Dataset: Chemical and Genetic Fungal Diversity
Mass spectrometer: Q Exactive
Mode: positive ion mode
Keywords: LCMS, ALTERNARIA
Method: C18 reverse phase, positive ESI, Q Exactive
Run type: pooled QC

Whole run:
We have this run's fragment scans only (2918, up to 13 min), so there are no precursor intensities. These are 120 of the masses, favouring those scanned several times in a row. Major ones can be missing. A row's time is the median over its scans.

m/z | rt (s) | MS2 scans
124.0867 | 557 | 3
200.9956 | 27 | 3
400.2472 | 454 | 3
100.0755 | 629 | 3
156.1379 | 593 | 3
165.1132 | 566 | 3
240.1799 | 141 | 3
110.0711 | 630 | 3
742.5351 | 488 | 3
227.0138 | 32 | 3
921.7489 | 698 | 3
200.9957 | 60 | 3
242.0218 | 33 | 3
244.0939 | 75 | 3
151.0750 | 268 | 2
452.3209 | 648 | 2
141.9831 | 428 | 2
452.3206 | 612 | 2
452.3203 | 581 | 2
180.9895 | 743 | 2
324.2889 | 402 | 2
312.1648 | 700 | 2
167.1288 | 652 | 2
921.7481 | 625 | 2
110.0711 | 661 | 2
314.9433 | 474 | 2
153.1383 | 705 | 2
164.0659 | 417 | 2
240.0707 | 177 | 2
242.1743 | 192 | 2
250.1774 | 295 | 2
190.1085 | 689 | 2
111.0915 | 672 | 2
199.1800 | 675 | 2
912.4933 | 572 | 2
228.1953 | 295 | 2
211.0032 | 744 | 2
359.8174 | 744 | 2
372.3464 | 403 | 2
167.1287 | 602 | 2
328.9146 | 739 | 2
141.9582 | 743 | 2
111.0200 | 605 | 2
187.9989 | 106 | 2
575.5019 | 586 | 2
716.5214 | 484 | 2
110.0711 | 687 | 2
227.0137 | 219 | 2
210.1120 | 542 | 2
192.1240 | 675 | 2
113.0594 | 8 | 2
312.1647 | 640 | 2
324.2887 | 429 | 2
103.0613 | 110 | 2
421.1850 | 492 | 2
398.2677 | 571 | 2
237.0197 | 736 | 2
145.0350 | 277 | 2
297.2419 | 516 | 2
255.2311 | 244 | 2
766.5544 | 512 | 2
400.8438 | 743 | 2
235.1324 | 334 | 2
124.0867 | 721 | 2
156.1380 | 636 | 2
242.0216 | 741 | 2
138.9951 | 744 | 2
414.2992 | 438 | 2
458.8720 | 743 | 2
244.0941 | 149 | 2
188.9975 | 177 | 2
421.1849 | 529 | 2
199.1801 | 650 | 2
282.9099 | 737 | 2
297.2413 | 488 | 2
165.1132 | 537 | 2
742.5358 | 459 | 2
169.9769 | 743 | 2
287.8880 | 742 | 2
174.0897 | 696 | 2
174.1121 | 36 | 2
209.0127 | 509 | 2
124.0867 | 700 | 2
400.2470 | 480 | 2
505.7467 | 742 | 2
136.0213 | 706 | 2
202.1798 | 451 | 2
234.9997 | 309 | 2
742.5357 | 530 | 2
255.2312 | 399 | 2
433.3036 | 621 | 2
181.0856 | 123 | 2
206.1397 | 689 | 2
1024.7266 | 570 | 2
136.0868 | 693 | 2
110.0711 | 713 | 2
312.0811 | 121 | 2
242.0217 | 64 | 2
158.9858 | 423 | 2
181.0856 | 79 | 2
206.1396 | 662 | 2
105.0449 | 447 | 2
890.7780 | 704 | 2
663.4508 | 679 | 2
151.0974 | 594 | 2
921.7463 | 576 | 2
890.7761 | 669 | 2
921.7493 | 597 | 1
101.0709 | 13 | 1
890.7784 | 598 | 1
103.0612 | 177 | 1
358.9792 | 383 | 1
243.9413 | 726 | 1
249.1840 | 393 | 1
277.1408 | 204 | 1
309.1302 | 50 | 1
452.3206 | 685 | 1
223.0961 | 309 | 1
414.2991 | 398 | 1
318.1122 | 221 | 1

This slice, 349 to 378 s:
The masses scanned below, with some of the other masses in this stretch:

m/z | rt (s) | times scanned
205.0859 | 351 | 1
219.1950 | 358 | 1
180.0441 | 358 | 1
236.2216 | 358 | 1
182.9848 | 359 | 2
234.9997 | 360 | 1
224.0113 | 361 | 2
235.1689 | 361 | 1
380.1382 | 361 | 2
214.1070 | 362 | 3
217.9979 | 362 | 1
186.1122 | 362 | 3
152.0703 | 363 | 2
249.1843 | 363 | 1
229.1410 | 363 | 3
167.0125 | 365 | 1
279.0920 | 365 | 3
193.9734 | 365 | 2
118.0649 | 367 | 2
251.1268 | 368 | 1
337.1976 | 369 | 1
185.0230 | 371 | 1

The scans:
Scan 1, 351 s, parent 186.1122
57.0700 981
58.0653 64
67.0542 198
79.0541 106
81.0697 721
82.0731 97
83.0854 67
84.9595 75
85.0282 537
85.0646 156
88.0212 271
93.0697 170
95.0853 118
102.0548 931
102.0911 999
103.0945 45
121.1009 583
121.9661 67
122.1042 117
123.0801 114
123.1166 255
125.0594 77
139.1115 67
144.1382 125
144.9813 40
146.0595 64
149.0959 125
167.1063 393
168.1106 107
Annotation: Likely formula C9H15NO3 ([M+H]+, ion C9H16NO3+). Confidence 0.82.
Assigned peaks:
  57.0700 = C4H9+
  58.0653 = C3H8N+
  67.0542 = C5H7+
  79.0541 = C6H7+
  81.0697 = C6H9+
  83.0854 = C6H11+
  85.0282 = C4H5O2+
  85.0646 = C5H9O+
  93.0697 = C7H9+
  95.0853 = C7H11+
  102.0548 = C4H8NO2+
  102.0911 = C5H12NO+
  123.0801 = C8H11O+
  125.0594 = C7H9O2+
Ranked candidates for C9H15NO3 [M+H]+:
  CC(=O)CC(=O)NC(=O)CC(C)C (in silico) 7%
  2-methyl-N-(3-oxobutanoyl)butanamide, CCC(C)C(=O)NC(=O)CC(C)=O 6%
  N-(3-oxobutanoyl)pentanamide, CCCCC(=O)NC(=O)CC(C)=O 4%
  something else 83%

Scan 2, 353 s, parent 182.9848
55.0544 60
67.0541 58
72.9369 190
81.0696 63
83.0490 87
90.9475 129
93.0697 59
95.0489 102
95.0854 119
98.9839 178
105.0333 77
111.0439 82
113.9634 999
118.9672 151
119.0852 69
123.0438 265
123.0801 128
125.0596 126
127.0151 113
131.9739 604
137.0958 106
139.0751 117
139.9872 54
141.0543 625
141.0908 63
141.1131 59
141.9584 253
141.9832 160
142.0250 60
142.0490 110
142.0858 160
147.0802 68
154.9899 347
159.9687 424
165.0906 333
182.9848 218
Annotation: Probably not a sample metabolite as such: iron adduct ion, FeC5H7N2O2+. Confidence 0.65.

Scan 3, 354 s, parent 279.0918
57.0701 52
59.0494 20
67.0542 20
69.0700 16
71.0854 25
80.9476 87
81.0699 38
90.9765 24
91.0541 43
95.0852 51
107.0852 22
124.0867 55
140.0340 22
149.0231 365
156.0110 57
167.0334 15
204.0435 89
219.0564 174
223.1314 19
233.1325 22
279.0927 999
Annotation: Ion formula probably C18H16OP+. This scan alone may not settle the call.

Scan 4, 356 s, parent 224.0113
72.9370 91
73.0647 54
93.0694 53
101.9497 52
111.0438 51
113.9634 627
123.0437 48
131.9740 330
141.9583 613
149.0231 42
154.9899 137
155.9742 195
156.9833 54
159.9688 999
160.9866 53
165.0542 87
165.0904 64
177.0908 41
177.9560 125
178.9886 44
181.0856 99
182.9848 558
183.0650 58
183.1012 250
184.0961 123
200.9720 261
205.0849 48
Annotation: Probably not a sample metabolite as such: iron adduct ion, FeC7H10N3O2+. Confidence 0.90.

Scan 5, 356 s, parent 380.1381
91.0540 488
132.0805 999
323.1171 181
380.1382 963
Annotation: [M+H]+ of C24H17N3O2, probably Benzomalvin B, CN1C(=O)c2ccccc2-n2c(nc3ccccc3c2=O)C1=Cc1ccccc1. Confidence 0.72. Likely class: Pyrimidodiazepines.
Assigned peaks:
  91.0540 = C7H7+ benzyl/tropylium
  132.0805 = C9H10N+
  323.1171 = C22H15N2O+
  380.1382 = precursor
Ranked candidates for C24H17N3O2 [M+H]+:
  Benzomalvin B, CN1C(=O)c2ccccc2-n2c(nc3ccccc3c2=O)C1=Cc1ccccc1 72%
  something else 28%

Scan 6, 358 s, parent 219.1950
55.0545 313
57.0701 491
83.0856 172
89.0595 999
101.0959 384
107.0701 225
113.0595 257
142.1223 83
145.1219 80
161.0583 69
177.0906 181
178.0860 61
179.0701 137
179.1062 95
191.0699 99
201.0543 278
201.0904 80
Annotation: Tentatively 1-[2-(2-butoxyethoxy)ethoxy]butane, CCCCOCCOCCOCCCC (C12H26O3, [M+H]+). Confidence 0.69.
Assigned peaks:
  55.0545 = C4H7+
  57.0701 = C4H9+
  83.0856 = C6H11+
  101.0959 = C6H13O+
  107.0701 = C4H11O3+
  145.1219 = C8H17O2+
Ranked candidates for C12H26O3 [M+H]+:
  1-[2-(2-butoxyethoxy)ethoxy]butane, CCCCOCCOCCOCCCC 69%
  something else 31%

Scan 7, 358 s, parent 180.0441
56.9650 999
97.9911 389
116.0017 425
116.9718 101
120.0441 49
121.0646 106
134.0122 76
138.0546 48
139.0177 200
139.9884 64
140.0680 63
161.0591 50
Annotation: Probably not a sample metabolite as such: calcium adduct ion, CaC6H10N3O+. This scan alone may not settle the call. Confidence 0.92.

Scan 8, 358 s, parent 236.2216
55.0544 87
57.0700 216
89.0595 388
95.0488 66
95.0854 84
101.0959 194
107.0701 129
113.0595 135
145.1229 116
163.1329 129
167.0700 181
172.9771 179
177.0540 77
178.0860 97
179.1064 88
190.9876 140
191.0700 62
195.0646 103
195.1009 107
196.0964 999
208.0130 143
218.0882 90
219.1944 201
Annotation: Appears at about the same time as scan 6, and together they fit one molecule, C12H26O3, as [M+H]+ there and [M+NH4]+ here. So this ion is probably C12H30NO3+.

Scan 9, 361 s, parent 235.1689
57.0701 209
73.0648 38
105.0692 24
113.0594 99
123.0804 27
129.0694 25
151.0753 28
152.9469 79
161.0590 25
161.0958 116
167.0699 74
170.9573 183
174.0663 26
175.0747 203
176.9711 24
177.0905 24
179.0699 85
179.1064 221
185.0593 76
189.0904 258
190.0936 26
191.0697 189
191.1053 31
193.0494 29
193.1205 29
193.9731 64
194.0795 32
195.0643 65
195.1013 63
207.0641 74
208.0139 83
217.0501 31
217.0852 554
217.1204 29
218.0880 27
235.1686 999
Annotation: The ion is C15H23O2+. This scan alone may not settle the call.

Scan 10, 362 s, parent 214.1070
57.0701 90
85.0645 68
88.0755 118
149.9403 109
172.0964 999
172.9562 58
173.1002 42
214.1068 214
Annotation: Likely formula C10H15NO4 ([M+H]+, ion C10H16NO4+). Confidence 0.86.
Assigned peaks:
  57.0701 = C4H9+
  85.0645 = C5H9O+
  88.0755 = C4H10NO+
  172.0964 = C8H14NO3+
  214.1068 = precursor

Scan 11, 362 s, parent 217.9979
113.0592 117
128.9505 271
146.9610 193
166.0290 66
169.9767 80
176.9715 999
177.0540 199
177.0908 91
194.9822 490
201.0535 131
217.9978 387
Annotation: Probably not a sample metabolite as such: iron adduct ion, FeC5H10N2O4+. Confidence 0.75.

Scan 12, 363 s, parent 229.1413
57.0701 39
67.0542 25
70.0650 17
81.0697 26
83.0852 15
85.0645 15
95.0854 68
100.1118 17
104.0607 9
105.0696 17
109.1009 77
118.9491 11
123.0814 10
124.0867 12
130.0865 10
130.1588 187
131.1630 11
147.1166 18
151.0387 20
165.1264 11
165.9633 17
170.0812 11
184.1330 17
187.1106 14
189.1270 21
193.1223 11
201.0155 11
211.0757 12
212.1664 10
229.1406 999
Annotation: Ion formula probably C10H22NaO4+. Possibly formed in the source. Confidence 0.84.
Assigned peaks:
  57.0701 = C4H9+
  67.0542 = C5H7+
  81.0697 = C6H9+
  83.0852 = C6H11+
  85.0645 = C5H9O+
  95.0854 = C7H11+
  105.0696 = C8H9+
  109.1009 = C8H13+
  229.1406 = precursor

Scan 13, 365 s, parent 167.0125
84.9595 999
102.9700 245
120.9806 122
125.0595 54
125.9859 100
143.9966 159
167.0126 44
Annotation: Reads as inorganic or metal-containing ion. Confidence 0.80.

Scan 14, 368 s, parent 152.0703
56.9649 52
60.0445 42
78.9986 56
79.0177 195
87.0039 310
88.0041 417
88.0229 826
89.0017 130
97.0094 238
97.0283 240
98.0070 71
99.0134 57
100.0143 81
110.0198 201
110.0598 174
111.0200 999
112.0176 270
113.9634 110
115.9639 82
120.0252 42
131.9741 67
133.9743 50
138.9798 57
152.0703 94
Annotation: Likely formula C8H9NO2 ([M+H]+, ion C8H10NO2+). Some main peaks are unassigned, so the spectrum may be mixed.

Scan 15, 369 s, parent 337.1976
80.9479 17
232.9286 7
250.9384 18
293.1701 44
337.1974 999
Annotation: Ion formula probably C15H25N6O3+.

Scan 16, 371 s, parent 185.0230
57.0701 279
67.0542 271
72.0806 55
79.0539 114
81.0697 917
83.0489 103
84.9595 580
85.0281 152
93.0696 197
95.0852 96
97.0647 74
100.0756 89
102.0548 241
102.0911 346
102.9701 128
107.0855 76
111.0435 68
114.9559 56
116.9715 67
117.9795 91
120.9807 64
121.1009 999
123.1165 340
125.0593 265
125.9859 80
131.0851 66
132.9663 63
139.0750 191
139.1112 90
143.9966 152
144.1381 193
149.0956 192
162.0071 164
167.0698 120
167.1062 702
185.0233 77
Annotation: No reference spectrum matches. Formula: undetermined.

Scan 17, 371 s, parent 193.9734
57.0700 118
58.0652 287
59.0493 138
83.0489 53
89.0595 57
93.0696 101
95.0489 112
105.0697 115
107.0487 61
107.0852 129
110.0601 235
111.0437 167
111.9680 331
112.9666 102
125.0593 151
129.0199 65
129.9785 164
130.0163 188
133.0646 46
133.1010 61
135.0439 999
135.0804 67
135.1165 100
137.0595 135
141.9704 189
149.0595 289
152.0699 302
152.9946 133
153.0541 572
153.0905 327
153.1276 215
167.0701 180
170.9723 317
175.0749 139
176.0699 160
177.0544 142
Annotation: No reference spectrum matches. Formula: undetermined.

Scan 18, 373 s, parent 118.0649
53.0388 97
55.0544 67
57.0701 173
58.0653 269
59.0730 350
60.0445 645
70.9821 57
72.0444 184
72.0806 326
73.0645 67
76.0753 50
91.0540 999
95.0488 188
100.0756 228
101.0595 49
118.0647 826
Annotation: The ion is C8H8N+.

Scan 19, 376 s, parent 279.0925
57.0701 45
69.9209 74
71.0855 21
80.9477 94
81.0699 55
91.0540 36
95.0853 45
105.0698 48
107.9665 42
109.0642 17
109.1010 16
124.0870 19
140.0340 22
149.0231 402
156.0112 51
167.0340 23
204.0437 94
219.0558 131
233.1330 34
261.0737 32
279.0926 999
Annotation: The ion is C18H16OP+. This scan alone may not settle the call.

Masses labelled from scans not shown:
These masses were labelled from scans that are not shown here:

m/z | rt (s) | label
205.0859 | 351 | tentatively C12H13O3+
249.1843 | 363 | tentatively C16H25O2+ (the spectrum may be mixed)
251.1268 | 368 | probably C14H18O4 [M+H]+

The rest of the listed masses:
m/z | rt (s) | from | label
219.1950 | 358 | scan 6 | tentatively 1-[2-(2-butoxyethoxy)ethoxy]butane, C12H26O3 [M+H]+, usually a lab contaminant
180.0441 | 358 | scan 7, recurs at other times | probably a calcium adduct ion (perhaps background, or a peak's tail)
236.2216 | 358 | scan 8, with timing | probably [M+NH4]+ of the molecule that gives 219.1950 (tentatively 1-[2-(2-butoxyethoxy)ethoxy]butane), usually a lab contaminant
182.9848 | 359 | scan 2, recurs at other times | probably an iron adduct ion (perhaps background, or a peak's tail)
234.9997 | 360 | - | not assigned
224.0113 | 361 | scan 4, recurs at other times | probably an iron adduct ion (perhaps background, or a peak's tail)
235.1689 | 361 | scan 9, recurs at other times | probably C15H23O2+ (perhaps background, or a peak's tail)
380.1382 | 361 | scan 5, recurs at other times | likely Benzomalvin B, C24H17N3O2 [M+H]+ (perhaps background, or a peak's tail)
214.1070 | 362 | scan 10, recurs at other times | probably C10H15NO4 [M+H]+ (perhaps background, or a peak's tail)
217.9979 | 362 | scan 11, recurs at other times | probably an iron adduct ion (perhaps background, or a peak's tail)
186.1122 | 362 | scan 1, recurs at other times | probably C9H15NO3 [M+H]+ (perhaps background, or a peak's tail)
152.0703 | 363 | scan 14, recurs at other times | probably C8H9NO2 [M+H]+ (the spectrum may be mixed) (perhaps background, or a peak's tail)
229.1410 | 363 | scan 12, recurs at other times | tentatively C10H22NaO4+ (perhaps background, or a peak's tail)
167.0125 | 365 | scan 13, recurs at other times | probably an inorganic or metal-containing ion (perhaps background, or a peak's tail)
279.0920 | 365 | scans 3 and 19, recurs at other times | tentatively C18H16OP+ (perhaps background, or a peak's tail)
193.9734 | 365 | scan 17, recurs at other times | not assigned (perhaps background, or a peak's tail)
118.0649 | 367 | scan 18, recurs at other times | probably C8H8N+ (perhaps background, or a peak's tail)
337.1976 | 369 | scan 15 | tentatively C15H25N6O3+
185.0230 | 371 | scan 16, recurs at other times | not assigned (perhaps background, or a peak's tail)

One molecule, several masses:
- At 358 s, 2 masses probably come from one molecule, tentatively 1-[2-(2-butoxyethoxy)ethoxy]butane (C12H26O3), usually a lab contaminant: 219.1950 [M+H]+ and 236.2216 [M+NH4]+.